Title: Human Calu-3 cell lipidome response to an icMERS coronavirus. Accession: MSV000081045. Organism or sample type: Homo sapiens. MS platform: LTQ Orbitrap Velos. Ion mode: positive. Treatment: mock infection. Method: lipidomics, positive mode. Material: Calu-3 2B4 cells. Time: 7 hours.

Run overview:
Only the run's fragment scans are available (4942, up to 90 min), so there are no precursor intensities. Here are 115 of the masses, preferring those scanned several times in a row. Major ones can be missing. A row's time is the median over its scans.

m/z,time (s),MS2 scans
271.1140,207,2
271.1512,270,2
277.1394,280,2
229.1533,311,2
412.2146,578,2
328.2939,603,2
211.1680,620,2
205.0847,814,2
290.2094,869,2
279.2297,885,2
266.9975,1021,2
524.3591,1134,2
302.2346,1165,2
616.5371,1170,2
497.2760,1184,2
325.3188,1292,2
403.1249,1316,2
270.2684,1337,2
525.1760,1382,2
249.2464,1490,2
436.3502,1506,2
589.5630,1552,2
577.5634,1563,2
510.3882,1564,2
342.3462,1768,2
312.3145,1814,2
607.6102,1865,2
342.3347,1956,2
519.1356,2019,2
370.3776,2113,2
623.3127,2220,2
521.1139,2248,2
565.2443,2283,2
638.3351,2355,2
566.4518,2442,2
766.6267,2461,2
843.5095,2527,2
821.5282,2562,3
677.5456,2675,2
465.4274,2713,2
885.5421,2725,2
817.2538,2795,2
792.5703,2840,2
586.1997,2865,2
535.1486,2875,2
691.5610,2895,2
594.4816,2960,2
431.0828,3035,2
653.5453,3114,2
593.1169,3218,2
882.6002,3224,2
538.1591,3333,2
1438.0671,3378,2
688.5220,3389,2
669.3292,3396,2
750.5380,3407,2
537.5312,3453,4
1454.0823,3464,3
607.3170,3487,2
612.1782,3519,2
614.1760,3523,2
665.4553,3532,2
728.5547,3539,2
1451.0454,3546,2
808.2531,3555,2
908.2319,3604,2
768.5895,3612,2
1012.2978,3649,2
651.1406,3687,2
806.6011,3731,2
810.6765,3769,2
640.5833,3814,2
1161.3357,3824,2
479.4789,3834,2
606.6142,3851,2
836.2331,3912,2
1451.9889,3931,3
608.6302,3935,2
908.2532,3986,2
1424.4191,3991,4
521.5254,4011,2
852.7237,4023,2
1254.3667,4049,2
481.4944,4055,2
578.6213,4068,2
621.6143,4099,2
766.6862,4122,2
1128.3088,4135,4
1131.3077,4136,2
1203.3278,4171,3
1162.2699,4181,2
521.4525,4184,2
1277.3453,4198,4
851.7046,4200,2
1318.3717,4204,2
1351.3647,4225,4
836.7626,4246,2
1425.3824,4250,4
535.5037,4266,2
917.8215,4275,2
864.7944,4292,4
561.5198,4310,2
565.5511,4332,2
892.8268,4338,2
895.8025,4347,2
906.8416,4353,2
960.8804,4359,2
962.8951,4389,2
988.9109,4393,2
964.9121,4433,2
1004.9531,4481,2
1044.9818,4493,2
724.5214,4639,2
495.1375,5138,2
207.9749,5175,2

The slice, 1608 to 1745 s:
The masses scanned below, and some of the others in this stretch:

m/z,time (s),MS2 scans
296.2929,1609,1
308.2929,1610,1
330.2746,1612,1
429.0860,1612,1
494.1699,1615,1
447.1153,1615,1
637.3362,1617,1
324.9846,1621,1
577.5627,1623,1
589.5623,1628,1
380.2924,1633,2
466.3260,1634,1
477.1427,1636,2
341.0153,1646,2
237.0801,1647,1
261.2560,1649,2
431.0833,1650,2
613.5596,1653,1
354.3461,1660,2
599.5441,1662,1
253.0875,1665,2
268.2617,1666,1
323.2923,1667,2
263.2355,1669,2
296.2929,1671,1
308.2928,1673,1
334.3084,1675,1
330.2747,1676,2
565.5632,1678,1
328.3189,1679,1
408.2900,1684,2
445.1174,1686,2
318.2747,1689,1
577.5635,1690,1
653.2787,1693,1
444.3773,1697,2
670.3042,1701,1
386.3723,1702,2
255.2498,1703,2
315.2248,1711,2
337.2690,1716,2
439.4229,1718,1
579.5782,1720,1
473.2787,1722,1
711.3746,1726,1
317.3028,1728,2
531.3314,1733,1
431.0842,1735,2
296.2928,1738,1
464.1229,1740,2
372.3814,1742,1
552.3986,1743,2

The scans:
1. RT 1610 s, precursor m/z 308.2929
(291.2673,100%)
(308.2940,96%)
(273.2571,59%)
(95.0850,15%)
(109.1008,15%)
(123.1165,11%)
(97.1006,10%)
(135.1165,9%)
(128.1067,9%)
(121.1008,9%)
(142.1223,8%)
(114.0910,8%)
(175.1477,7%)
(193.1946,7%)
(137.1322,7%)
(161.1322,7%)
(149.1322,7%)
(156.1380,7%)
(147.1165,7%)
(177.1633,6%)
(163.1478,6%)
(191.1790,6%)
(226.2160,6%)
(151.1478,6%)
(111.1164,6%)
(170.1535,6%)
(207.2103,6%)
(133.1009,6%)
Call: Ion formula C20H38NO+; adduct and structure open. Confidence 0.99.
Peak formulas, by exact mass:
95.0850: C7H11+
97.1006: C7H13+
109.1008: C8H13+ (C12H25NO lost)
111.1164: C8H15+ (C12H23NO lost)
114.0910: C6H12NO+ (C14H26 lost)
121.1008: C9H13+ (C11H25NO lost)
123.1165: C9H15+ (C11H23NO lost)
128.1067: C7H14NO+ (C13H24 lost)
133.1009: C10H13+
135.1165: C10H15+ (C10H23NO lost)
137.1322: C10H17+ (C10H21NO lost)
142.1223: C8H16NO+ (C12H22 lost)
147.1165: C11H15+
149.1322: C11H17+ (C9H21NO lost)
151.1478: C11H19+ (C9H19NO lost)
156.1380: C9H18NO+ (C11H20 lost)
161.1322: C12H17+
163.1478: C12H19+ (C8H19NO lost)
170.1535: C10H20NO+ (C10H18 lost)
177.1633: C13H21+ (C7H17NO lost)
191.1790: C14H23+ (C6H15NO lost)
193.1946: C14H25+ (C6H13NO lost)
207.2103: C15H27+ (C5H11NO lost)
226.2160: C14H28NO+ (C6H10 lost)
273.2571: C20H33+ (H2O + NH3 lost)
291.2673: C20H35O+ (NH3 lost)
308.2940: C20H38NO+ precursor

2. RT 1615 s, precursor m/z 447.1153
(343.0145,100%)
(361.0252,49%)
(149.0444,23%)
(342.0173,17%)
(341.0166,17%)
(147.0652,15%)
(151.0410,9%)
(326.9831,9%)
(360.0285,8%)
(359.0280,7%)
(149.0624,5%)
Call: Low-mass fragments fit 149.0444 C5H9O5+, 147.0652 C6H11O4+. Formula: undetermined. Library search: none.

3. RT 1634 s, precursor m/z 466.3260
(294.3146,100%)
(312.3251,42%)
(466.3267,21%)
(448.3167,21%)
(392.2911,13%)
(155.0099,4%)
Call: C23H49NO6P+; most likely C23H48NO6P as [M+H]+. No structure assigned. Confidence 0.98.
Peak formulas, by exact mass:
155.0099: C3H8O5P+
294.3146: C20H40N+ (C3H9O6P lost)
312.3251: C20H42NO+ (C3H7O5P lost)
392.2911: C20H43NO4P+ (C3H6O2 lost)
448.3167: C23H47NO5P+ (H2O lost)
466.3267: C23H49NO6P+ precursor

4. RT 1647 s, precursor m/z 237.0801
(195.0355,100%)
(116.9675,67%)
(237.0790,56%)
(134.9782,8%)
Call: Reads as inorganic or metal-containing ion. Confidence 0.93.

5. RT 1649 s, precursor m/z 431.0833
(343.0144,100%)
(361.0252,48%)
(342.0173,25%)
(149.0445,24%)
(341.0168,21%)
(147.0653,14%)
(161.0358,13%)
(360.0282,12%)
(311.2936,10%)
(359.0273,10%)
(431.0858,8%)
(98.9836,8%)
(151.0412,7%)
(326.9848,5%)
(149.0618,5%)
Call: Reads as metal adduct ion. Confidence 0.54.

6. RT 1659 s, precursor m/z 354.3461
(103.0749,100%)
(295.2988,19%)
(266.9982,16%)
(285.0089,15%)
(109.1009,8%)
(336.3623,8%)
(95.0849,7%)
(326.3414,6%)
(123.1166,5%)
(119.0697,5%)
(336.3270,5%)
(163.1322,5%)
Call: Low-mass fragments fit 123.1166 C9H15+, 119.0697 C5H11O3+, 109.1009 C8H13+, 103.0749 C5H11O2+, 95.0849 C7H11+. Formula: undetermined. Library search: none.

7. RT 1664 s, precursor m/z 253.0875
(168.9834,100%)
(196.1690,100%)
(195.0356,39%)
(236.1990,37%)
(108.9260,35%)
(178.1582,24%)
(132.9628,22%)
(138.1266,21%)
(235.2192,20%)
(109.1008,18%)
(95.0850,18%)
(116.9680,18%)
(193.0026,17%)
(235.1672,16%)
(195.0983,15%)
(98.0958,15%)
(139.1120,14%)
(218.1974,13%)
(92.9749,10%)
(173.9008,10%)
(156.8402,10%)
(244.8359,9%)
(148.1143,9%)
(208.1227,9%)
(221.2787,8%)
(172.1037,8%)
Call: Low-mass fragments fit 109.1008 C8H13+, 95.0850 C7H11+. Formula: undetermined. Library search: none.

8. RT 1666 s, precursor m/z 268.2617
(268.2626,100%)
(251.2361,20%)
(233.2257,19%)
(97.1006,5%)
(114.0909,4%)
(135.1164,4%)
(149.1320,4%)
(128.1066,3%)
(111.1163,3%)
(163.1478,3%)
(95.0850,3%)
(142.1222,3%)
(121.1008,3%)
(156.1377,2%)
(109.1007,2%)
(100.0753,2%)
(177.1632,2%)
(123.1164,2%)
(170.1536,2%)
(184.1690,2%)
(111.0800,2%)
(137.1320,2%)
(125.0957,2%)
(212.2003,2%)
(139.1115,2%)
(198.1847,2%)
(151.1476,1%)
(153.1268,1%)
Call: Ion formula C17H34NO+; adduct and structure open. Confidence 0.98.
Peak formulas, by exact mass:
95.0850: C7H11+ (C10H23NO lost)
97.1006: C7H13+ (C10H21NO lost)
100.0753: C5H10NO+ (C12H24 lost)
109.1007: C8H13+ (C9H21NO lost)
111.0800: C7H11O+ (C10H23N lost)
111.1163: C8H15+ (C9H19NO lost)
114.0909: C6H12NO+ (C11H22 lost)
121.1008: C9H13+
123.1164: C9H15+ (C8H19NO lost)
125.0957: C8H13O+ (C9H21N lost)
128.1066: C7H14NO+ (C10H20 lost)
135.1164: C10H15+
137.1320: C10H17+ (C7H17NO lost)
139.1115: C9H15O+ (C8H19N lost)
142.1222: C8H16NO+ (C9H18 lost)
151.1476: C11H19+ (C6H15NO lost)
153.1268: C10H17O+ (C7H17N lost)
156.1377: C9H18NO+ (C8H16 lost)
170.1536: C10H20NO+ (C7H14 lost)
184.1690: C11H22NO+ (C6H12 lost)
198.1847: C12H24NO+ (C5H10 lost)
212.2003: C13H26NO+ (C4H8 lost)
233.2257: C17H29+ (H2O + NH3 lost)
251.2361: C17H31O+ (NH3 lost)
268.2626: C17H34NO+ precursor

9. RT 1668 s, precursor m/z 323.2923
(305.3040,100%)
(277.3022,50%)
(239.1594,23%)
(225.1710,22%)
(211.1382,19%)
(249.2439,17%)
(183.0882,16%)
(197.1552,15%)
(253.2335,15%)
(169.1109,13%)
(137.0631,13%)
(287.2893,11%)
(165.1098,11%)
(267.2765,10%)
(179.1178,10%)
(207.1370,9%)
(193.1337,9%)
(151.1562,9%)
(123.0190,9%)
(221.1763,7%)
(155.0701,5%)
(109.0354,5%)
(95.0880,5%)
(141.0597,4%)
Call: Ion formula C21H39O2+; adduct and structure open. A better scan would help confirm this. Some main peaks are unassigned, so the spectrum may be mixed.

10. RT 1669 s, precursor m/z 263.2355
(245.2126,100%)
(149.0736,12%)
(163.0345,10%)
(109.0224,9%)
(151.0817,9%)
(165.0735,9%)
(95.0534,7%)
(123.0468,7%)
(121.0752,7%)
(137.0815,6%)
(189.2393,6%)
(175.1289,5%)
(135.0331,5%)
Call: Ion formula C18H31O+; adduct and structure open. A better scan would help confirm this. Some main peaks are unassigned, so the spectrum may be mixed.

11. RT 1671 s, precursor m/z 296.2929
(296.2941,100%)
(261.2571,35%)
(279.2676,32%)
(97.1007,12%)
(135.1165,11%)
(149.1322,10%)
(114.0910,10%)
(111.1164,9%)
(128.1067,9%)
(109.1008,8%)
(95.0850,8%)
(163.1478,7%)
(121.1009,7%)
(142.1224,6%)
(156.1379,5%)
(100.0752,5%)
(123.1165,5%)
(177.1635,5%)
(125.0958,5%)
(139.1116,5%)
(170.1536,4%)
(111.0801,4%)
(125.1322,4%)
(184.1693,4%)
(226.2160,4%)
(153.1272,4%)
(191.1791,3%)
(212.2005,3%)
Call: Ion formula C19H38NO+; adduct and structure open. Confidence 1.00.
Peak formulas, by exact mass:
95.0850: C7H11+
97.1007: C7H13+ (C12H25NO lost)
100.0752: C5H10NO+ (C14H28 lost)
109.1008: C8H13+ (C11H25NO lost)
111.0801: C7H11O+ (C12H27N lost)
111.1164: C8H15+ (C11H23NO lost)
114.0910: C6H12NO+ (C13H26 lost)
121.1009: C9H13+
123.1165: C9H15+ (C10H23NO lost)
125.0958: C8H13O+ (C11H25N lost)
125.1322: C9H17+ (C10H21NO lost)
128.1067: C7H14NO+ (C12H24 lost)
135.1165: C10H15+
139.1116: C9H15O+ (C10H23N lost)
142.1224: C8H16NO+ (C11H22 lost)
149.1322: C11H17+
153.1272: C10H17O+ (C9H21N lost)
156.1379: C9H18NO+ (C10H20 lost)
170.1536: C10H20NO+ (C9H18 lost)
184.1693: C11H22NO+ (C8H16 lost)
212.2005: C13H26NO+ (C6H12 lost)
226.2160: C14H28NO+ (C5H10 lost)
261.2571: C19H33+ (H2O + NH3 lost)
279.2676: C19H35O+ (NH3 lost)
296.2941: C19H38NO+ precursor

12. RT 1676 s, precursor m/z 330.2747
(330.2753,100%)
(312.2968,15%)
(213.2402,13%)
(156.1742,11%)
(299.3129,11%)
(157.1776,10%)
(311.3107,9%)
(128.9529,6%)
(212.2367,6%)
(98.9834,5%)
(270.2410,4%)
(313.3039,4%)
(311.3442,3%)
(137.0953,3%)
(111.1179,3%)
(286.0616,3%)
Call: Ion formula C20H37NNaO+; adduct and structure open. Another ion of the same compound would help confirm this.

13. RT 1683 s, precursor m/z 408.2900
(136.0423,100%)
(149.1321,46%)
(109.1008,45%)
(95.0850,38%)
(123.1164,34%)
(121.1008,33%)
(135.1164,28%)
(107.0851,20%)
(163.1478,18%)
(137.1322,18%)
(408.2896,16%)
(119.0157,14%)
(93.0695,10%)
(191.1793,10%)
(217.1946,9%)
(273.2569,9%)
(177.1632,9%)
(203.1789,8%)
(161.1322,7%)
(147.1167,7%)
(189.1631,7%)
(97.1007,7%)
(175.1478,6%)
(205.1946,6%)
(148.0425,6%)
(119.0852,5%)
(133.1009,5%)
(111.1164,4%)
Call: C24H42NO2S+; most likely C24H41NO2S as [M+H]+. No structure assigned. Confidence 0.95.
Peak formulas, by exact mass:
93.0695: C7H9+
95.0850: C7H11+
97.1007: C7H13+
107.0851: C8H11+
109.1008: C8H13+
111.1164: C8H15+
119.0157: C4H7O2S+
119.0852: C9H11+
121.1008: C9H13+
123.1164: C9H15+
133.1009: C10H13+
135.1164: C10H15+
136.0423: C4H10NO2S+
137.1322: C10H17+
147.1167: C11H15+
148.0425: C5H10NO2S+
149.1321: C11H17+
161.1322: C12H17+
163.1478: C12H19+
175.1478: C13H19+
177.1632: C13H21+
189.1631: C14H21+
191.1793: C14H23+
203.1789: C15H23+
205.1946: C15H25+
217.1946: C16H25+ (C8H17NO2S lost)
273.2569: C20H33+ (C4H9NO2S lost)
408.2896: C24H42NO2S+ precursor
Candidates for C24H41NO2S [M+H]+, with the chance of each:
COC(=O)C(N)CSCC=C(C)CCC=C(C)CCC=C(C)CCC=C(C)C, p=0.33
COC(=O)C(CS)NCC=C(C)CCC=C(C)CCC=C(C)CCC=C(C)C, p=0.05
COC(=O)C(N)CSC(C=C(C)CCC=C(C)C)CC=C(C)CCC=C(C)C, p=0.03
something else, p=0.59

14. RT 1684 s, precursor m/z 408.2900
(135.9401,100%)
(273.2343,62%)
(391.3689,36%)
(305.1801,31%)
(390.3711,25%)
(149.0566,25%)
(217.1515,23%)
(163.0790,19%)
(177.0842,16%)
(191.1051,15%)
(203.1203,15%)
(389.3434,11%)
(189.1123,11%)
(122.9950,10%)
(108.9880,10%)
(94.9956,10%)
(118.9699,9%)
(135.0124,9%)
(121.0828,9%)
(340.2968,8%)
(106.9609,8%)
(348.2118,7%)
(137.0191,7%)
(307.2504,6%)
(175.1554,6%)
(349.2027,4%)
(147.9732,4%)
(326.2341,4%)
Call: Ion formula C24H42NO2S+; adduct and structure open. A better scan would help confirm this. Some main peaks are unassigned, so the spectrum may be mixed.

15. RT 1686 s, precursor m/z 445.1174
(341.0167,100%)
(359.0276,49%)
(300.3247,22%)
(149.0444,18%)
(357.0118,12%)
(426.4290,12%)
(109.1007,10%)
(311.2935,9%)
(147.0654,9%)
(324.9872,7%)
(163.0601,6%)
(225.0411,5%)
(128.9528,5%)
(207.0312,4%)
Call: Low-mass fragments fit 149.0444 C5H9O5+, 109.1007 C8H13+. Formula: undetermined. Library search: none.

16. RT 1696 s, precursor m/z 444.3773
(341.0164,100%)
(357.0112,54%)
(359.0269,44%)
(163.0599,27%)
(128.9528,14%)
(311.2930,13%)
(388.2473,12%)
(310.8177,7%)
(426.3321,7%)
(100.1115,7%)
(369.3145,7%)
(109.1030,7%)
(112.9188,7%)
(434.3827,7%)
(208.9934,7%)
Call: Reads as siloxane background ion. Confidence 0.95.

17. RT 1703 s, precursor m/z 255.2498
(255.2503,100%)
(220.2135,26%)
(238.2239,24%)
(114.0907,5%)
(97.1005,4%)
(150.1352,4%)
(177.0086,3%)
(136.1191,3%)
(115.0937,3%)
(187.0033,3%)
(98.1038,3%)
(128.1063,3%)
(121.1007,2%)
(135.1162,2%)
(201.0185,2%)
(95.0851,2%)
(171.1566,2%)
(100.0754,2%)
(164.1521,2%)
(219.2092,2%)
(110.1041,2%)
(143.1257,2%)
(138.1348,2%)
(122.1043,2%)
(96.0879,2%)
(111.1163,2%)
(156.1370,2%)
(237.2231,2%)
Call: Ion formula C16H32NO+; adduct and structure open. The selected precursor is its M+1 isotope peak.

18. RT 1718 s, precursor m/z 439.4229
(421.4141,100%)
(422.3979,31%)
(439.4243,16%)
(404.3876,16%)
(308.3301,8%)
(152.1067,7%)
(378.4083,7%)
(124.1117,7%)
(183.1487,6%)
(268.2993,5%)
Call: C27H55N2O2+; most likely C27H54N2O2 as [M+H]+. No structure assigned. Confidence 0.93.
Peak formulas, by exact mass:
124.1117: C8H14N+
152.1067: C9H14NO+
183.1487: C10H19N2O+
268.2993: C18H38N+ (C9H17NO2 lost)
308.3301: C21H42N+ (C6H13NO2 lost)
378.4083: C26H52N+ (CH3NO2 lost)
404.3876: C27H50NO+ (H2O + NH3 lost)
421.4141: C27H53N2O+ (H2O lost)
422.3979: C27H52NO2+ (NH3 lost)
439.4243: C27H55N2O2+ precursor

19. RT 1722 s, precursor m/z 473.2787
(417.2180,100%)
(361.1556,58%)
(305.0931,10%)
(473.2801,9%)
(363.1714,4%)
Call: C28H42O4P+; most likely C28H41O4P as [M+H]+. No structure assigned. Confidence 0.92. Likely class: Organic phosphoric acids and derivatives.
Peak formulas, by exact mass:
305.0931: C16H18O4P+ (C12H24 lost)
361.1556: C20H26O4P+ (C8H16 lost)
363.1714: C20H28O4P+ (C8H14 lost)
417.2180: C24H34O4P+ (C4H8 lost)
473.2801: C28H42O4P+ precursor
Candidates for C28H41O4P [M+H]+, with the chance of each:
CC(C)(C)c1cc2c(c(C(C)(C)C)c1)OP(=O)(O)Oc1c-2cc(C(C)(C)C)cc1C(C)(C)C, p=0.49
CCCc1cc2c(c(C(C)(C)C)c1)OP(=O)(O)Oc1c(cc(CCC)cc1C(C)(C)C)CC2, p=0.03
something else, p=0.48

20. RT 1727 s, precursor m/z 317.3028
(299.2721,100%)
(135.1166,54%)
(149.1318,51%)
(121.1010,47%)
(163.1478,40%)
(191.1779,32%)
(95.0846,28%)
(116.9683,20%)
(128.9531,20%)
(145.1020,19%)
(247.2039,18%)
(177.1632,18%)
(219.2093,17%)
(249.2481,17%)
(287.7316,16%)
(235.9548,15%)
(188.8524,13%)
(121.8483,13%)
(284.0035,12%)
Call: Tentative composition C19H41O3+. A better scan would help confirm this.

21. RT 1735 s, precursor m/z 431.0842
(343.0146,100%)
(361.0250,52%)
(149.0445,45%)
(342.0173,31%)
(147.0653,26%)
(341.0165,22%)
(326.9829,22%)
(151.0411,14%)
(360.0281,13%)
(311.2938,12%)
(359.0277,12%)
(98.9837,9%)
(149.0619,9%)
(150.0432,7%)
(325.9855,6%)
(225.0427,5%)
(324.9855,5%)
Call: Reads as metal adduct ion. Confidence 0.54.

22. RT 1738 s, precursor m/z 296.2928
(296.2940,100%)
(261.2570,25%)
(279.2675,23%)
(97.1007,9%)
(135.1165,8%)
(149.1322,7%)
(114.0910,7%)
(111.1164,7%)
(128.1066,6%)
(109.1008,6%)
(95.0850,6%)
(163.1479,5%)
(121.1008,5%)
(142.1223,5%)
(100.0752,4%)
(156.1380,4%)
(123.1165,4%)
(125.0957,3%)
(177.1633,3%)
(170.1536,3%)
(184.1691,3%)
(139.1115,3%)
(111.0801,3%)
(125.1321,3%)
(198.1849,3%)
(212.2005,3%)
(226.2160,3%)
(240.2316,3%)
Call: Ion formula C19H38NO+; adduct and structure open. Confidence 1.00.
Peak formulas, by exact mass:
95.0850: C7H11+
97.1007: C7H13+ (C12H25NO lost)
100.0752: C5H10NO+ (C14H28 lost)
109.1008: C8H13+ (C11H25NO lost)
111.0801: C7H11O+ (C12H27N lost)
111.1164: C8H15+ (C11H23NO lost)
114.0910: C6H12NO+ (C13H26 lost)
121.1008: C9H13+
123.1165: C9H15+ (C10H23NO lost)
125.0957: C8H13O+ (C11H25N lost)
125.1321: C9H17+ (C10H21NO lost)
128.1066: C7H14NO+ (C12H24 lost)
135.1165: C10H15+
139.1115: C9H15O+ (C10H23N lost)
142.1223: C8H16NO+ (C11H22 lost)
149.1322: C11H17+
156.1380: C9H18NO+ (C10H20 lost)
170.1536: C10H20NO+ (C9H18 lost)
184.1691: C11H22NO+ (C8H16 lost)
198.1849: C12H24NO+ (C7H14 lost)
212.2005: C13H26NO+ (C6H12 lost)
226.2160: C14H28NO+ (C5H10 lost)
240.2316: C15H30NO+ (C4H8 lost)
261.2570: C19H33+ (H2O + NH3 lost)
279.2675: C19H35O+ (NH3 lost)
296.2940: C19H38NO+ precursor

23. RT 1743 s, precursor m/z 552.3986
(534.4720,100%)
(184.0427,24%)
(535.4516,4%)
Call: Tentative composition C28H59NO7P+. Some main peaks are unassigned, so the spectrum may be mixed.

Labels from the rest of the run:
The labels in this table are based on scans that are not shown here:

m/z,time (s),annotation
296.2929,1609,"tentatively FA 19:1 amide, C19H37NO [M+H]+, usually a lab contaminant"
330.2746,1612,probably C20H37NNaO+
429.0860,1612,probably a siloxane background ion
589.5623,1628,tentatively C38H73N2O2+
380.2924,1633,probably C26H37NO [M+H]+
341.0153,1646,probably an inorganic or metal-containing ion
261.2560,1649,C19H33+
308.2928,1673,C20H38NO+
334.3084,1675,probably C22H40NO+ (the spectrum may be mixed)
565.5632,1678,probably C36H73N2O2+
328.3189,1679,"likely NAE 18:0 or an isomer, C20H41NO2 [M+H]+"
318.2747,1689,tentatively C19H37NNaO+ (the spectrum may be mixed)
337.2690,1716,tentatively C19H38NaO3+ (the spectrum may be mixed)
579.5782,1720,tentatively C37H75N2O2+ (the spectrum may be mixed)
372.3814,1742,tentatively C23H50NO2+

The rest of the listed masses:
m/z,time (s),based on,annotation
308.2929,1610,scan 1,C20H38NO+
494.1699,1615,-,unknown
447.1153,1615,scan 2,unknown
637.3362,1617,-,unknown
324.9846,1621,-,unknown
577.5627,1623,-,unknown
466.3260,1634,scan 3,probably C23H48NO6P [M+H]+
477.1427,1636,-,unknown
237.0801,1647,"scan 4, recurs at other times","probably an inorganic or metal-containing ion (perhaps background, or a peak's tail)"
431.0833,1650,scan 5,probably a metal adduct ion
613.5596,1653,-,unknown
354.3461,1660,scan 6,unknown
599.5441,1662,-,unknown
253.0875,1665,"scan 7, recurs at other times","unknown (perhaps background, or a peak's tail)"
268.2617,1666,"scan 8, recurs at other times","C17H34NO+ (perhaps background, or a peak's tail)"
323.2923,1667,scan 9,probably C21H39O2+ (the spectrum may be mixed)
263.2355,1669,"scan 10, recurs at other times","probably C18H31O+ (the spectrum may be mixed) (perhaps background, or a peak's tail)"
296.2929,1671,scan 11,C19H38NO+
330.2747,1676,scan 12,probably C20H37NNaO+
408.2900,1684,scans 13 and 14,probably C24H41NO2S [M+H]+
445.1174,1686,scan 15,unknown
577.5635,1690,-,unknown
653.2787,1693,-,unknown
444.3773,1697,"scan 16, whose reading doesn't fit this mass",unknown
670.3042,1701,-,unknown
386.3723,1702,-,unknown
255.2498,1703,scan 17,perhaps an isotope peak of C16H32NO+
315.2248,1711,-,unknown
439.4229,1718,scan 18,probably C27H54N2O2 [M+H]+
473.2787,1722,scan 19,probably C28H41O4P [M+H]+
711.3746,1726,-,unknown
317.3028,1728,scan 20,tentatively C19H41O3+
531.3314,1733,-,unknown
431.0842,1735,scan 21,probably a metal adduct ion
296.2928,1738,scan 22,C19H38NO+
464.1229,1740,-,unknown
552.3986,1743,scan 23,tentatively C28H59NO7P+ (the spectrum may be mixed)